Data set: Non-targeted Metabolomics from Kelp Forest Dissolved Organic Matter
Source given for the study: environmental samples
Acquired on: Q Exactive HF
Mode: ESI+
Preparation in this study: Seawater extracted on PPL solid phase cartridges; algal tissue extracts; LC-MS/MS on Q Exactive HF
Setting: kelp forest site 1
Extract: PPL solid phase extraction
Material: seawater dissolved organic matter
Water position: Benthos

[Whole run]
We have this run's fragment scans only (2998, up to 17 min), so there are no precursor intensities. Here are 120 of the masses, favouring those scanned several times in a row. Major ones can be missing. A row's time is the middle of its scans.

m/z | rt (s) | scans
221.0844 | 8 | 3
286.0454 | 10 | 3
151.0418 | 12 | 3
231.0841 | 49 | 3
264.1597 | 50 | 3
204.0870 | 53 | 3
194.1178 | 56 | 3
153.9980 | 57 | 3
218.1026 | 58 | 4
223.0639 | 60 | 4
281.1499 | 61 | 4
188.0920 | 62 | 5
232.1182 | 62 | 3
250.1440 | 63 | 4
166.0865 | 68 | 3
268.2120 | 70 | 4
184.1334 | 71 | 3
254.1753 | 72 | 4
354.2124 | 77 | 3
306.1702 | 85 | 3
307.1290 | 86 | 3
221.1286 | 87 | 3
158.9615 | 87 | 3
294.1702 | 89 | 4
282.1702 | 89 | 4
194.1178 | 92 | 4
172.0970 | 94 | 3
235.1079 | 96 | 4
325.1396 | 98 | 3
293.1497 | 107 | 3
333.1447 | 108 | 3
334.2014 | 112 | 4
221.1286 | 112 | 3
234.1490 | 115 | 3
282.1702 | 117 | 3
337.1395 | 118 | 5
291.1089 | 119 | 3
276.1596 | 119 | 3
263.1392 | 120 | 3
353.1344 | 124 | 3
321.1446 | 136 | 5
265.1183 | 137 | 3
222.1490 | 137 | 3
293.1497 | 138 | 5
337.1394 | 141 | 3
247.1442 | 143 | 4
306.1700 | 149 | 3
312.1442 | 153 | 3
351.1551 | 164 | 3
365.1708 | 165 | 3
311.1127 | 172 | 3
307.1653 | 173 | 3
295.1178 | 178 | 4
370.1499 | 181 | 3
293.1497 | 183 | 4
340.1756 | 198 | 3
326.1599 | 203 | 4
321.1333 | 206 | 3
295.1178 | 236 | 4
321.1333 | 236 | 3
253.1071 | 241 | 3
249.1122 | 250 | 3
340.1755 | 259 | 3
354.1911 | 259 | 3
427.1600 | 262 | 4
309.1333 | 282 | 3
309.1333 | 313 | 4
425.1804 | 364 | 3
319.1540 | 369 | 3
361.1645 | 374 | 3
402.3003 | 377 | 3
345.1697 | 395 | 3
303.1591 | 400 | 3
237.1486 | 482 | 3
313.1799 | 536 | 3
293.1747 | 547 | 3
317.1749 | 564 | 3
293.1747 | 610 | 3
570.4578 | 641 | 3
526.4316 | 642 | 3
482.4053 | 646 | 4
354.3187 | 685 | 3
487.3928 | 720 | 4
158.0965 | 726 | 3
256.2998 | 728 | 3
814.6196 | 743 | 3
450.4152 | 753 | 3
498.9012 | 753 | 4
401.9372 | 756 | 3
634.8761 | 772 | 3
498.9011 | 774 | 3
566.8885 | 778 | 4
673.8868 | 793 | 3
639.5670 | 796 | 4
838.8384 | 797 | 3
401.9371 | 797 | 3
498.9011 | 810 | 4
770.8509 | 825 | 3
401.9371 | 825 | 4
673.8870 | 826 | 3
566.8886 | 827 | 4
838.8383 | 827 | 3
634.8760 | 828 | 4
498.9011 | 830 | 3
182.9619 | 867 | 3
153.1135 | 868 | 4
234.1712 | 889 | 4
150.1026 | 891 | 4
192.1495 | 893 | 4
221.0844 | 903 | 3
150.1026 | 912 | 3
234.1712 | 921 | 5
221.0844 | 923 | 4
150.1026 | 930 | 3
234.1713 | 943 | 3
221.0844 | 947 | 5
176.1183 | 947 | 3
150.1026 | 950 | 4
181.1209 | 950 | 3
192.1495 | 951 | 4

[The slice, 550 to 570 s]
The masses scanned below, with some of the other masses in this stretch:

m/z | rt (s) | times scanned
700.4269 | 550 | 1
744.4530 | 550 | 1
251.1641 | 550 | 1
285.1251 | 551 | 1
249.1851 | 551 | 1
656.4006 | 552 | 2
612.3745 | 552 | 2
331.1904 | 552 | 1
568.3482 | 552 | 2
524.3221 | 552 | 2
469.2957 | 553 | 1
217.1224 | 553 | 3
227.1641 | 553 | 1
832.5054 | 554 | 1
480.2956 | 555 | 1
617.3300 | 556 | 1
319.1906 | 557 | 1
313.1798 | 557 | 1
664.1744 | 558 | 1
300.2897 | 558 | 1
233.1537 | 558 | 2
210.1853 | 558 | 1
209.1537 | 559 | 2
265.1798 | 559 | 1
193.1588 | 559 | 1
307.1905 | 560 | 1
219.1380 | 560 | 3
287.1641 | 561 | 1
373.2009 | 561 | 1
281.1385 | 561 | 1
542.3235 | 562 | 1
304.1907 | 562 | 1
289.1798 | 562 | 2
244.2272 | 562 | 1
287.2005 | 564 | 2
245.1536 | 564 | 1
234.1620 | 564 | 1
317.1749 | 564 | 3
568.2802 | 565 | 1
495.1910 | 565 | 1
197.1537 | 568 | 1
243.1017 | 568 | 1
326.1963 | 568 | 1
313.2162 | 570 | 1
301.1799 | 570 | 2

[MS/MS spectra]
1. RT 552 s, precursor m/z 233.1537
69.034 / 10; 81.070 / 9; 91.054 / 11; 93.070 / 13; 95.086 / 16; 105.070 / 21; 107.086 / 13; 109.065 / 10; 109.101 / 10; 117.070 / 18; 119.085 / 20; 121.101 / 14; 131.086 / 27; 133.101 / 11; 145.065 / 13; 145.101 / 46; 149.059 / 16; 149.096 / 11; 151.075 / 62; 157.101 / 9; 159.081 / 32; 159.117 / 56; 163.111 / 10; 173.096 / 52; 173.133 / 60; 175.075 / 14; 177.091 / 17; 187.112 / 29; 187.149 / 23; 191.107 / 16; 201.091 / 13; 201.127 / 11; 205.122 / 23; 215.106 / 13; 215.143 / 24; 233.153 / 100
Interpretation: Ion formula C15H21O2+; adduct and structure open. Confidence 1.00.
Annotated peaks:
233.153 = precursor
215.143 = C15H19O+ loss of H2O
205.122 = C13H17O2+ loss of C2H4
191.107 = C12H15O2+ loss of C3H6
187.149 = C14H19+ loss of CH2O2
187.112 = C13H15O+ loss of C2H6O
177.091 = C11H13O2+ loss of C4H8
175.075 = C11H11O2+ loss of C4H10
173.133 = C13H17+ loss of C2H4O2
173.096 = C12H13O+ loss of C3H8O
163.111 = C11H15O+ loss of C4H6O
159.117 = C12H15+ loss of C3H6O2
159.081 = C11H11O+ loss of C4H10O
157.101 = C12H13+ loss of C3H8O2
151.075 = C9H11O2+ loss of C6H10
149.096 = C10H13O+ loss of C5H8O
149.059 = C9H9O2+ loss of C6H12
145.101 = C11H13+ loss of C4H8O2
145.065 = C10H9O+ loss of C5H12O
133.101 = C10H13+
131.086 = C10H11+
121.101 = C9H13+
119.085 = C9H11+
117.070 = C9H9+
109.101 = C8H13+
109.065 = C7H9O+
107.086 = C8H11+
105.070 = C8H9+
95.086 = C7H11+
93.070 = C7H9+
91.054 = C7H7+
81.070 = C6H9+
69.034 = C4H5O+

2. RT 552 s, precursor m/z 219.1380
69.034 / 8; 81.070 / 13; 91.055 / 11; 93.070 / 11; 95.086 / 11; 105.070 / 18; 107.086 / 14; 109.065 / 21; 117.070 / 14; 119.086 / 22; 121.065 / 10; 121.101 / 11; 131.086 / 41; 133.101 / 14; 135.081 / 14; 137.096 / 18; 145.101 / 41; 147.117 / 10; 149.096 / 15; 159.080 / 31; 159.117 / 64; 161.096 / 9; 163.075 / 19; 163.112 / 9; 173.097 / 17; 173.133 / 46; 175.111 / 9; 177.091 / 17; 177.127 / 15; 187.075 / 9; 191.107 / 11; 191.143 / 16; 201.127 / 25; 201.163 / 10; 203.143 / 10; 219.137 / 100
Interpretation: Ion formula C14H19O2+; adduct and structure open. Confidence 1.00.
Annotated peaks:
219.137 = precursor
201.127 = C14H17O+ loss of H2O
191.143 = C13H19O+ loss of CO
191.107 = C12H15O2+ loss of C2H4
177.127 = C12H17O+ loss of C2H2O
177.091 = C11H13O2+ loss of C3H6
175.111 = C12H15O+ loss of C2H4O
173.133 = C13H17+ loss of CH2O2
173.097 = C12H13O+ loss of C2H6O
163.112 = C11H15O+ loss of C3H4O
163.075 = C10H11O2+ loss of C4H8
161.096 = C11H13O+ loss of C3H6O
159.117 = C12H15+ loss of C2H4O2
159.080 = C11H11O+ loss of C3H8O
149.096 = C10H13O+ loss of C4H6O
147.117 = C11H15+ loss of C3H4O2
145.101 = C11H13+ loss of C3H6O2
137.096 = C9H13O+ loss of C5H6O
135.081 = C9H11O+ loss of C5H8O
133.101 = C10H13+ loss of C4H6O2
131.086 = C10H11+ loss of C4H8O2
121.101 = C9H13+ loss of C5H6O2
121.065 = C8H9O+ loss of C6H10O
119.086 = C9H11+
117.070 = C9H9+
109.065 = C7H9O+
107.086 = C8H11+
105.070 = C8H9+
95.086 = C7H11+
93.070 = C7H9+
91.055 = C7H7+
81.070 = C6H9+
69.034 = C4H5O+

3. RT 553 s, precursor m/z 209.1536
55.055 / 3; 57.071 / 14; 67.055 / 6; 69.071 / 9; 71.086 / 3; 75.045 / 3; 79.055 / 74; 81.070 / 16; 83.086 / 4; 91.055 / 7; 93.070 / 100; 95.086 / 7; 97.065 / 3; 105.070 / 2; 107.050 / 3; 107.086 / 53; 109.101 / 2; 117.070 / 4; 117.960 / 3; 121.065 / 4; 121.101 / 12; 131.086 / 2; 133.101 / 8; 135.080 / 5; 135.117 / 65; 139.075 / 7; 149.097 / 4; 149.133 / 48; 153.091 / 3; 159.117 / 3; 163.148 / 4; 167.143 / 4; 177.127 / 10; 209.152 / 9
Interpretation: Ion formula C13H21O2+; adduct and structure open. Confidence 1.00.
Annotated peaks:
209.152 = precursor
177.127 = C12H17O+ loss of CH4O
149.133 = C11H17+ loss of C2H4O2
149.097 = C10H13O+ loss of C3H8O
139.075 = C8H11O2+ loss of C5H10
135.117 = C10H15+ loss of C3H6O2
135.080 = C9H11O+ loss of C4H10O
133.101 = C10H13+ loss of C3H8O2
121.101 = C9H13+ loss of C4H8O2
121.065 = C8H9O+ loss of C5H12O
107.086 = C8H11+
95.086 = C7H11+
93.070 = C7H9+
91.055 = C7H7+
81.070 = C6H9+
79.055 = C6H7+
69.071 = C5H9+
67.055 = C5H7+
57.071 = C4H9+

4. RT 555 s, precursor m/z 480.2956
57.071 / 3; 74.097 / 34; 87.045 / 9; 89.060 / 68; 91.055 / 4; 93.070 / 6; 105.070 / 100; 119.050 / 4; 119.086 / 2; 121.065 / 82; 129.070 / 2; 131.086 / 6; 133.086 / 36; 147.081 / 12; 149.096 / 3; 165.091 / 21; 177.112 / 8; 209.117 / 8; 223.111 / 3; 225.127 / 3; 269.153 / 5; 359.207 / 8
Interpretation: Ion formula C26H42NO7+; adduct and structure open. Confidence 0.93.
Annotated peaks:
359.207 = C18H31O7+
209.117 = C12H17O3+
165.091 = C10H13O2+
147.081 = C10H11O+
131.086 = C10H11+
121.065 = C8H9O+
105.070 = C8H9+
93.070 = C7H9+
87.045 = C4H7O2+

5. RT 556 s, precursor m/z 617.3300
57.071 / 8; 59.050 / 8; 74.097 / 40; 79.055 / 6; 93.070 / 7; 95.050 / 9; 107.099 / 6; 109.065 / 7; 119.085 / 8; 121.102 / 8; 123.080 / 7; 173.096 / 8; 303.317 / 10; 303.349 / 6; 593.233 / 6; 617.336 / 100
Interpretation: Low-mass fragments fit 123.080 C8H11O+, 121.102 C9H13+, 119.085 C9H11+, 109.065 C7H9O+, 95.050 C6H7O+, 93.070 C7H9+, 79.055 C6H7+, 74.097 C4H12N+.

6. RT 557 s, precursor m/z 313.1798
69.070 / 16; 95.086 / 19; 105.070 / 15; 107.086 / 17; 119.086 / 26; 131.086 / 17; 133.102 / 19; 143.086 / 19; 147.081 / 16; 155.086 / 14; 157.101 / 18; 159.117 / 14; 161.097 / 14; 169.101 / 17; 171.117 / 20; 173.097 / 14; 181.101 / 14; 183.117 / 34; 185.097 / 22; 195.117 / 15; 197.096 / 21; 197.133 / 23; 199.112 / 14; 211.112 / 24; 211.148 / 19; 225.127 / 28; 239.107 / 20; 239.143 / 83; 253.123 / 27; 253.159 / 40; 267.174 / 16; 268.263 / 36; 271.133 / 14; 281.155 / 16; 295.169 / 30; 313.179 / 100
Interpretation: Ion formula C20H25O3+; adduct and structure open. Confidence 0.99.
Annotated peaks:
313.179 = precursor
295.169 = C20H23O2+ loss of H2O
281.155 = C19H21O2+ loss of CH4O
271.133 = C17H19O3+ loss of C3H6
267.174 = C19H23O+ loss of CH2O2
253.159 = C18H21O+ loss of C2H4O2
253.123 = C17H17O2+ loss of C3H8O
239.143 = C17H19O+ loss of C3H6O2
239.107 = C16H15O2+ loss of C4H10O
211.148 = C16H19+
211.112 = C15H15O+
199.112 = C14H15O+
197.133 = C15H17+
197.096 = C14H13O+
195.117 = C15H15+
185.097 = C13H13O+
183.117 = C14H15+
181.101 = C14H13+
173.097 = C12H13O+
171.117 = C13H15+
169.101 = C13H13+
161.097 = C11H13O+
159.117 = C12H15+
157.101 = C12H13+
155.086 = C12H11+
147.081 = C10H11O+
143.086 = C11H11+
133.102 = C10H13+
131.086 = C10H11+
119.086 = C9H11+
107.086 = C8H11+
105.070 = C8H9+
95.086 = C7H11+
69.070 = C5H9+

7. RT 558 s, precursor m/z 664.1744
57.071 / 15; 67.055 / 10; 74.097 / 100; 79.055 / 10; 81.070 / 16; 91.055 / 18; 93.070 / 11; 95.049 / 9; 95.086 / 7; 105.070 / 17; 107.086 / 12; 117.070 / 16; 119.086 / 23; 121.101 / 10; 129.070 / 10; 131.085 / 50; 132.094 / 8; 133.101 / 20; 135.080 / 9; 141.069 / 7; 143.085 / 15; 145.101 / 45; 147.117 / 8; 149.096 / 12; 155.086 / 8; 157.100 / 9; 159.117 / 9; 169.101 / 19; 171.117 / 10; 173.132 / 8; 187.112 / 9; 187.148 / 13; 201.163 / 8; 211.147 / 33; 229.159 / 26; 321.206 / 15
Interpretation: Low-mass fragments fit 173.132 C13H17+, 171.117 C13H15+, 159.117 C12H15+, 155.086 C12H11+, 149.096 C10H13O+, 145.101 C11H13+, 143.085 C11H11+, 131.085 C10H11+, 121.101 C9H13+, 119.086 C9H11+, 117.070 C9H9+, 107.086 C8H11+, 105.070 C8H9+, 95.086 C7H11+, 95.049 C6H7O+, 93.070 C7H9+, 91.055 C7H7+, 81.070 C6H9+, 79.055 C6H7+, 74.097 C4H12N+, 67.055 C5H7+. Possible markers: 91.055 (benzyl or tropylium).

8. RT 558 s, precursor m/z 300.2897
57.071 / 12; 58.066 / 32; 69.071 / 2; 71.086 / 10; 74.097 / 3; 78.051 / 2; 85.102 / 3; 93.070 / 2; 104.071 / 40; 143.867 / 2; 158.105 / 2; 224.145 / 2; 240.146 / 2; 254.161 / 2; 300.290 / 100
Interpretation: Ion formula C18H38NO2+; adduct and structure open. Confidence 1.00.
Candidates, with the chance of each:
laurcetium, CCCCCCCCCCCC[N+](C)(C)CC(=O)OCC as [M]+ (0.06)
carboxymethyl-dimethyl-tetradecylazanium, CCCCCCCCCCCCCC[N+](C)(C)CC(=O)O as [M+H]+ (0.04)
other (0.90)
Annotated peaks:
300.290 = precursor
104.071 = C4H10NO2+
93.070 = C7H9+
85.102 = C6H13+
74.097 = C4H12N+
71.086 = C5H11+
69.071 = C5H9+
58.066 = C3H8N+
57.071 = C4H9+

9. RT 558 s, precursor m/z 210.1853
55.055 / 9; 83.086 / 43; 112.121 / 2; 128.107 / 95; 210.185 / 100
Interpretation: Ion formula C13H24NO+; adduct and structure open. Confidence 1.00.
Candidates for C13H23NO [M+H]+, with the chance of each:
N,N-dicyclohexylformamide, O=CN(C1CCCCC1)C1CCCCC1 (0.22)
N-cyclohexylcyclohexanecarboxamide, O=C(NC1CCCCC1)C1CCCCC1 (0.05)
other (0.73)
Annotated peaks:
210.185 = precursor
128.107 = C7H14NO+ loss of C6H10
83.086 = C6H11+
55.055 = C4H7+

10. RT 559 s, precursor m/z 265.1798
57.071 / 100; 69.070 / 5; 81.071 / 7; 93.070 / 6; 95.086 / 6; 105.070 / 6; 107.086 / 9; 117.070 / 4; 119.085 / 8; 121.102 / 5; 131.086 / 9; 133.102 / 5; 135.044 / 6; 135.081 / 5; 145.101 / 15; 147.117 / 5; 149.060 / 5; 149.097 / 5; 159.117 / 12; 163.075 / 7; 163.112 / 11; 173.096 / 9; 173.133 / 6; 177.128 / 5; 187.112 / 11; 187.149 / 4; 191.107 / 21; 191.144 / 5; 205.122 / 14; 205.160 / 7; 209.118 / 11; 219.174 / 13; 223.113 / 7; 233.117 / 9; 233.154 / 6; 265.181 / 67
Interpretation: Ion formula C16H25O3+; adduct and structure open. Confidence 1.00.
Annotated peaks:
265.181 = precursor
233.154 = C15H21O2+ loss of CH4O
219.174 = C15H23O+ loss of CH2O2
209.118 = C12H17O3+ loss of C4H8
205.160 = C14H21O+ loss of C2H4O2
205.122 = C13H17O2+ loss of C3H8O
191.144 = C13H19O+ loss of C3H6O2
191.107 = C12H15O2+ loss of C4H10O
187.149 = C14H19+ loss of C2H6O3
187.112 = C13H15O+
177.128 = C12H17O+ loss of C4H8O2
173.133 = C13H17+ loss of C3H8O3
163.112 = C11H15O+
163.075 = C10H11O2+
159.117 = C12H15+
149.097 = C10H13O+
149.060 = C9H9O2+
147.117 = C11H15+
145.101 = C11H13+
135.081 = C9H11O+
135.044 = C8H7O2+
133.102 = C10H13+
131.086 = C10H11+
121.102 = C9H13+
119.085 = C9H11+
117.070 = C9H9+
107.086 = C8H11+
105.070 = C8H9+
95.086 = C7H11+
93.070 = C7H9+
81.071 = C6H9+
69.070 = C5H9+
57.071 = C4H9+

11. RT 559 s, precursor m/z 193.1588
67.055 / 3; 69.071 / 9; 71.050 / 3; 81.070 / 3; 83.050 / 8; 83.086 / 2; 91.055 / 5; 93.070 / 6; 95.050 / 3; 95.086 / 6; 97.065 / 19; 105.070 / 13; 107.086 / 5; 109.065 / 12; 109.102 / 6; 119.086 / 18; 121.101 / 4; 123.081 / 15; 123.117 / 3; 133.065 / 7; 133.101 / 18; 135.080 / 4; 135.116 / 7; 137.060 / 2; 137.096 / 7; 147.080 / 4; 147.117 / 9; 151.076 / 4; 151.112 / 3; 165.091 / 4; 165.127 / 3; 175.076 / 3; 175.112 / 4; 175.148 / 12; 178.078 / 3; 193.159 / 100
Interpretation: Ion formula C13H21O+; adduct and structure open. Confidence 1.00.
Candidates for C13H20O [M+H]+, with the chance of each:
Ionone, CC(=O)C=CC1C(C)=CCCC1(C)C (0.12)
other (0.88)
Annotated peaks:
193.159 = precursor
175.148 = C13H19+ loss of H2O
165.127 = C11H17O+ loss of C2H4
151.112 = C10H15O+ loss of C3H6
147.117 = C11H15+ loss of C2H6O
137.096 = C9H13O+ loss of C4H8
135.116 = C10H15+ loss of C3H6O
135.080 = C9H11O+ loss of C4H10
133.101 = C10H13+ loss of C3H8O
123.117 = C9H15+ loss of C4H6O
123.081 = C8H11O+ loss of C5H10
121.101 = C9H13+ loss of C4H8O
119.086 = C9H11+ loss of C4H10O
109.102 = C8H13+ loss of C5H8O
109.065 = C7H9O+ loss of C6H12
107.086 = C8H11+ loss of C5H10O
105.070 = C8H9+ loss of C5H12O
97.065 = C6H9O+ loss of C7H12
95.086 = C7H11+ loss of C6H10O
95.050 = C6H7O+ loss of C7H14
93.070 = C7H9+
91.055 = C7H7+
83.086 = C6H11+
83.050 = C5H7O+
81.070 = C6H9+
71.050 = C4H7O+
69.071 = C5H9+
67.055 = C5H7+

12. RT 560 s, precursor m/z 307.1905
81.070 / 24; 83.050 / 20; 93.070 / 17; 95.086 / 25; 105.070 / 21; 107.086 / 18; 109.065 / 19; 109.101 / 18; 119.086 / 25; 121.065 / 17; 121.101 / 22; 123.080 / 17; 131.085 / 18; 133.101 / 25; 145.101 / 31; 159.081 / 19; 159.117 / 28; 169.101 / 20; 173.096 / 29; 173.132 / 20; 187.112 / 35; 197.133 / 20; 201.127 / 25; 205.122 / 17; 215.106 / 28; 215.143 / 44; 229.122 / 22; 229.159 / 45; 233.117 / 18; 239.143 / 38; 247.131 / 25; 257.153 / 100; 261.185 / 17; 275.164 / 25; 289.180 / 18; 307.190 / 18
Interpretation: Ion formula C18H27O4+; adduct and structure open. This ion alone may not settle the call. Confidence 0.97.
Annotated peaks:
307.190 = precursor
289.180 = C18H25O3+ loss of H2O
275.164 = C17H23O3+ loss of CH4O
261.185 = C17H25O2+ loss of CH2O2
257.153 = C17H21O2+
239.143 = C17H19O+
233.117 = C14H17O3+ loss of C4H10O
229.159 = C16H21O+ loss of C2H6O3
229.122 = C15H17O2+
215.143 = C15H19O+ loss of C3H8O3
205.122 = C13H17O2+
197.133 = C15H17+
187.112 = C13H15O+
173.096 = C12H13O+
159.117 = C12H15+
159.081 = C11H11O+
145.101 = C11H13+
133.101 = C10H13+
131.085 = C10H11+
123.080 = C8H11O+
121.101 = C9H13+
121.065 = C8H9O+
119.086 = C9H11+
109.101 = C8H13+
109.065 = C7H9O+
107.086 = C8H11+
105.070 = C8H9+
95.086 = C7H11+
93.070 = C7H9+
83.050 = C5H7O+
81.070 = C6H9+

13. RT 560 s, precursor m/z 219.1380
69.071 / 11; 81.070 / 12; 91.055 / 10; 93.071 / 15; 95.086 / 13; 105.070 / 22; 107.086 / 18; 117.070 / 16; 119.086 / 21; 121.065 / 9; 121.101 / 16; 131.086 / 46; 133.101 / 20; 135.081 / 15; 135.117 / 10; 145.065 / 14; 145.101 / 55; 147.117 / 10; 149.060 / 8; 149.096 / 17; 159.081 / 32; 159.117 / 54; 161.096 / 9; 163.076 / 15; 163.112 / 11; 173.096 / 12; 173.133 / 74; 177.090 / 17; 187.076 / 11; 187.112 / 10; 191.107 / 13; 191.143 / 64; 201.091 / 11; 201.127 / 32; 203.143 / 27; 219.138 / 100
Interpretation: Ion formula C14H19O2+; adduct and structure open. Confidence 1.00.
Annotated peaks:
219.138 = precursor
201.127 = C14H17O+ loss of H2O
191.143 = C13H19O+ loss of CO
191.107 = C12H15O2+ loss of C2H4
187.112 = C13H15O+ loss of CH4O
173.133 = C13H17+ loss of CH2O2
173.096 = C12H13O+ loss of C2H6O
163.112 = C11H15O+ loss of C3H4O
163.076 = C10H11O2+ loss of C4H8
161.096 = C11H13O+ loss of C3H6O
159.117 = C12H15+ loss of C2H4O2
159.081 = C11H11O+ loss of C3H8O
149.096 = C10H13O+ loss of C4H6O
149.060 = C9H9O2+ loss of C5H10
147.117 = C11H15+ loss of C3H4O2
145.101 = C11H13+ loss of C3H6O2
145.065 = C10H9O+ loss of C4H10O
135.117 = C10H15+ loss of C4H4O2
135.081 = C9H11O+ loss of C5H8O
133.101 = C10H13+ loss of C4H6O2
131.086 = C10H11+ loss of C4H8O2
121.101 = C9H13+ loss of C5H6O2
121.065 = C8H9O+ loss of C6H10O
119.086 = C9H11+
117.070 = C9H9+
107.086 = C8H11+
105.070 = C8H9+
95.086 = C7H11+
93.071 = C7H9+
91.055 = C7H7+
81.070 = C6H9+
69.071 = C5H9+

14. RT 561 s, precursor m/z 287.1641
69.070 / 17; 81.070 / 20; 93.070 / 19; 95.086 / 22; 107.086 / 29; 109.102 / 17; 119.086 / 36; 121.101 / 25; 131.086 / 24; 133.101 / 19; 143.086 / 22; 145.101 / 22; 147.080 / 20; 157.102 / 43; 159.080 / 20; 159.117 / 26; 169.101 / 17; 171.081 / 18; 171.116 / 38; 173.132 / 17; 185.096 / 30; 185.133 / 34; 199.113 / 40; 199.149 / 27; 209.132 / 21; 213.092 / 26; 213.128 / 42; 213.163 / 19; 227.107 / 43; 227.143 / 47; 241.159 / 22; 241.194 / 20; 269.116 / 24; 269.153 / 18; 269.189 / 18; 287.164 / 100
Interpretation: Ion formula C18H23O3+; adduct and structure open. Confidence 1.00.
Annotated peaks:
287.164 = precursor
241.159 = C17H21O+ loss of CH2O2
227.143 = C16H19O+ loss of C2H4O2
227.107 = C15H15O2+ loss of C3H8O
213.163 = C16H21+ loss of C2H2O3
213.128 = C15H17O+ loss of C3H6O2
213.092 = C14H13O2+ loss of C4H10O
209.132 = C16H17+ loss of C2H6O3
199.149 = C15H19+ loss of C3H4O3
199.113 = C14H15O+ loss of C4H8O2
185.133 = C14H17+
185.096 = C13H13O+
173.132 = C13H17+
171.116 = C13H15+
171.081 = C12H11O+
169.101 = C13H13+
159.117 = C12H15+
159.080 = C11H11O+
157.102 = C12H13+
147.080 = C10H11O+
145.101 = C11H13+
143.086 = C11H11+
133.101 = C10H13+
131.086 = C10H11+
121.101 = C9H13+
119.086 = C9H11+
109.102 = C8H13+
107.086 = C8H11+
95.086 = C7H11+
93.070 = C7H9+
81.070 = C6H9+
69.070 = C5H9+

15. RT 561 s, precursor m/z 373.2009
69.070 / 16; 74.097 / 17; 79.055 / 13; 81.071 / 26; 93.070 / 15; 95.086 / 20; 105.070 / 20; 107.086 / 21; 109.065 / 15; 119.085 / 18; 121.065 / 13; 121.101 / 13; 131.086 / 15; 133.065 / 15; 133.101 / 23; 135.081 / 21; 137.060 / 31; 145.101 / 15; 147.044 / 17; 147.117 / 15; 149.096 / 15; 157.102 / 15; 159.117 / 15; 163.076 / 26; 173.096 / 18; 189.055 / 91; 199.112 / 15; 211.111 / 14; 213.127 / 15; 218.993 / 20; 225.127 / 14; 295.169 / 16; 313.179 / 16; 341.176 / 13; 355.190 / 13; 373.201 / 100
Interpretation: Ion formula C22H29O5+; adduct and structure open. Confidence 1.00.
Annotated peaks:
373.201 = precursor
341.176 = C21H25O4+ loss of CH4O
225.127 = C16H17O+
211.111 = C15H15O+
199.112 = C14H15O+
189.055 = C11H9O3+
173.096 = C12H13O+
163.076 = C10H11O2+
159.117 = C12H15+
157.102 = C12H13+
149.096 = C10H13O+
147.117 = C11H15+
147.044 = C9H7O2+
145.101 = C11H13+
137.060 = C8H9O2+
135.081 = C9H11O+
133.101 = C10H13+
133.065 = C9H9O+
131.086 = C10H11+
121.101 = C9H13+
121.065 = C8H9O+
119.085 = C9H11+
109.065 = C7H9O+
107.086 = C8H11+
105.070 = C8H9+
95.086 = C7H11+
93.070 = C7H9+
81.071 = C6H9+
79.055 = C6H7+
69.070 = C5H9+

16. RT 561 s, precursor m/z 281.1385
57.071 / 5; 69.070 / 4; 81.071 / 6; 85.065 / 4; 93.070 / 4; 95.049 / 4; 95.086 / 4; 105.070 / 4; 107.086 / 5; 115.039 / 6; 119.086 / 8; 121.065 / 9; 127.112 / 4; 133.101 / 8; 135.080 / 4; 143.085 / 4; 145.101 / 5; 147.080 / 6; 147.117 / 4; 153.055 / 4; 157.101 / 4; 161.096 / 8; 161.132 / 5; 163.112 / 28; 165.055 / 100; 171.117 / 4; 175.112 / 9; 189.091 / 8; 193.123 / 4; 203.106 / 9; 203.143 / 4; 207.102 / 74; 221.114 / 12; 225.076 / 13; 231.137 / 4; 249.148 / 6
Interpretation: Ion formula C15H21O5+; adduct and structure open. Confidence 1.00.
Annotated peaks:
225.076 = C11H13O5+ loss of C4H8
207.102 = C12H15O3+ loss of C3H6O2
203.106 = C13H15O2+ loss of C2H6O3
189.091 = C12H13O2+ loss of C3H8O3
175.112 = C12H15O+
165.055 = C9H9O3+
163.112 = C11H15O+
161.132 = C12H17+
161.096 = C11H13O+
157.101 = C12H13+
153.055 = C8H9O3+
147.080 = C10H11O+
145.101 = C11H13+
135.080 = C9H11O+
133.101 = C10H13+
127.112 = C8H15O+
121.065 = C8H9O+
119.086 = C9H11+
115.039 = C5H7O3+
107.086 = C8H11+
93.070 = C7H9+
81.071 = C6H9+
57.071 = C4H9+

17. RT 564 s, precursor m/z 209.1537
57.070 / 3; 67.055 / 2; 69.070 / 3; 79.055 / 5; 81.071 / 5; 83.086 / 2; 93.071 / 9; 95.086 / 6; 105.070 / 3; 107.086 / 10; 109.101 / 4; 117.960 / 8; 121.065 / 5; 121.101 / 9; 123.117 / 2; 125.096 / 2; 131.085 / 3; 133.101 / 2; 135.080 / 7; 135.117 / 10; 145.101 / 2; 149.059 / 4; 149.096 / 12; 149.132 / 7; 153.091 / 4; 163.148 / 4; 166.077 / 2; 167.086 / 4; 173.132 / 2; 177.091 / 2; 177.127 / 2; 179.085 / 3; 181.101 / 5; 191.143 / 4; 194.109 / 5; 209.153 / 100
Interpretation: Ion formula C13H21O2+; adduct and structure open. Confidence 1.00.
Annotated peaks:
209.153 = precursor
191.143 = C13H19O+ loss of H2O
173.132 = C13H17+ loss of 2 H2O
163.148 = C12H19+ loss of CH2O2
153.091 = C9H13O2+ loss of C4H8
149.132 = C11H17+ loss of C2H4O2
149.096 = C10H13O+ loss of C3H8O
145.101 = C11H13+
135.117 = C10H15+ loss of C3H6O2
135.080 = C9H11O+ loss of C4H10O
133.101 = C10H13+ loss of C3H8O2
131.085 = C10H11+
125.096 = C8H13O+ loss of C5H8O
123.117 = C9H15+ loss of C4H6O2
121.101 = C9H13+ loss of C4H8O2
121.065 = C8H9O+ loss of C5H12O
109.101 = C8H13+
107.086 = C8H11+
105.070 = C8H9+
95.086 = C7H11+
93.071 = C7H9+
83.086 = C6H11+
81.071 = C6H9+
79.055 = C6H7+
69.070 = C5H9+
67.055 = C5H7+
57.070 = C4H9+

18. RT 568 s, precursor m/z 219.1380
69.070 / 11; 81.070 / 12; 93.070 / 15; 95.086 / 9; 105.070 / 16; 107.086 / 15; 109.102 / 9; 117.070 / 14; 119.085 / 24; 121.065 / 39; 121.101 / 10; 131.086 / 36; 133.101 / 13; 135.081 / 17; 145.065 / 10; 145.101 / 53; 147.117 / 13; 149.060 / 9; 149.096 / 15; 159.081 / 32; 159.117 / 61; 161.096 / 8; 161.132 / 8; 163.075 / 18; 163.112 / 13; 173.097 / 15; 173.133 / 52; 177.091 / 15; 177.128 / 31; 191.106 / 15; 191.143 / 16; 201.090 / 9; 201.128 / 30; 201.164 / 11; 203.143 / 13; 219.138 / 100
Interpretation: Ion formula C14H19O2+; adduct and structure open. Confidence 1.00.
Annotated peaks:
219.138 = precursor
201.128 = C14H17O+ loss of H2O
191.143 = C13H19O+ loss of CO
177.128 = C12H17O+ loss of C2H2O
177.091 = C11H13O2+ loss of C3H6
173.133 = C13H17+ loss of CH2O2
173.097 = C12H13O+ loss of C2H6O
163.112 = C11H15O+ loss of C3H4O
163.075 = C10H11O2+ loss of C4H8
161.132 = C12H17+ loss of C2H2O2
161.096 = C11H13O+ loss of C3H6O
159.117 = C12H15+ loss of C2H4O2
159.081 = C11H11O+ loss of C3H8O
149.096 = C10H13O+ loss of C4H6O
149.060 = C9H9O2+ loss of C5H10
147.117 = C11H15+ loss of C3H4O2
145.101 = C11H13+ loss of C3H6O2
145.065 = C10H9O+ loss of C4H10O
135.081 = C9H11O+ loss of C5H8O
133.101 = C10H13+ loss of C4H6O2
131.086 = C10H11+ loss of C4H8O2
121.101 = C9H13+ loss of C5H6O2
121.065 = C8H9O+ loss of C6H10O
119.085 = C9H11+
117.070 = C9H9+
109.102 = C8H13+
107.086 = C8H11+
105.070 = C8H9+
95.086 = C7H11+
93.070 = C7H9+
81.070 = C6H9+
69.070 = C5H9+

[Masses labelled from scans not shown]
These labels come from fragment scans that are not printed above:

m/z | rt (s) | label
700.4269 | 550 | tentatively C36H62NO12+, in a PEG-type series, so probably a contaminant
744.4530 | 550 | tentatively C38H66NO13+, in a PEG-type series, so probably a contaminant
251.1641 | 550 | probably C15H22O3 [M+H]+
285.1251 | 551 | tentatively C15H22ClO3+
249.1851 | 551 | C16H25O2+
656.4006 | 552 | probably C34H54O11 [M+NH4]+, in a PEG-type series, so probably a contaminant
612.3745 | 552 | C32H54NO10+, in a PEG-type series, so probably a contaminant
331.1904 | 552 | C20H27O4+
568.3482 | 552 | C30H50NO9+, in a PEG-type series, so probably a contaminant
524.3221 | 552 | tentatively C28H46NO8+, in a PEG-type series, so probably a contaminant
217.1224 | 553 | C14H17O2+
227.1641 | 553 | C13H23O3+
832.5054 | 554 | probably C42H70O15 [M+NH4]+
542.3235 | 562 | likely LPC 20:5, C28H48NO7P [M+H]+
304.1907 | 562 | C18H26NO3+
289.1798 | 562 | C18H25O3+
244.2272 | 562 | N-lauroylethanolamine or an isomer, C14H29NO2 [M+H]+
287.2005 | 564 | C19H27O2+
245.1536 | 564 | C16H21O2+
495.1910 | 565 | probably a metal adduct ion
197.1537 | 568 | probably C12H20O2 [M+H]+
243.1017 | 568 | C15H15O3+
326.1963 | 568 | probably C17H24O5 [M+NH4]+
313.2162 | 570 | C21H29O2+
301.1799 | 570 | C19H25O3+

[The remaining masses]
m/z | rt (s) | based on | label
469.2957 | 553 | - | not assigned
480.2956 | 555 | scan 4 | C26H42NO7+, in a PEG-type series, so probably a contaminant
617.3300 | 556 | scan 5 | not assigned
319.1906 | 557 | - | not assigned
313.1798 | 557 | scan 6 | C20H25O3+
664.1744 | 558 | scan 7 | not assigned
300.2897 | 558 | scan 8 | C18H38NO2+
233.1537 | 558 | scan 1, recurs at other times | C15H21O2+ (perhaps background, or a peak's tail)
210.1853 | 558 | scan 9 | C13H24NO+
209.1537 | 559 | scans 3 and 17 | C13H21O2+
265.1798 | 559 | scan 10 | C16H25O3+
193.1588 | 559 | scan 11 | C13H21O+
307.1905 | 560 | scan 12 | probably C18H27O4+
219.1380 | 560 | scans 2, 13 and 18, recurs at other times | C14H19O2+ (perhaps background, or a peak's tail)
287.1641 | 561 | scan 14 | C18H23O3+
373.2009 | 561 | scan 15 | C22H29O5+
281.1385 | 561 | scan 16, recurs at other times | C15H21O5+ (perhaps background, or a peak's tail)
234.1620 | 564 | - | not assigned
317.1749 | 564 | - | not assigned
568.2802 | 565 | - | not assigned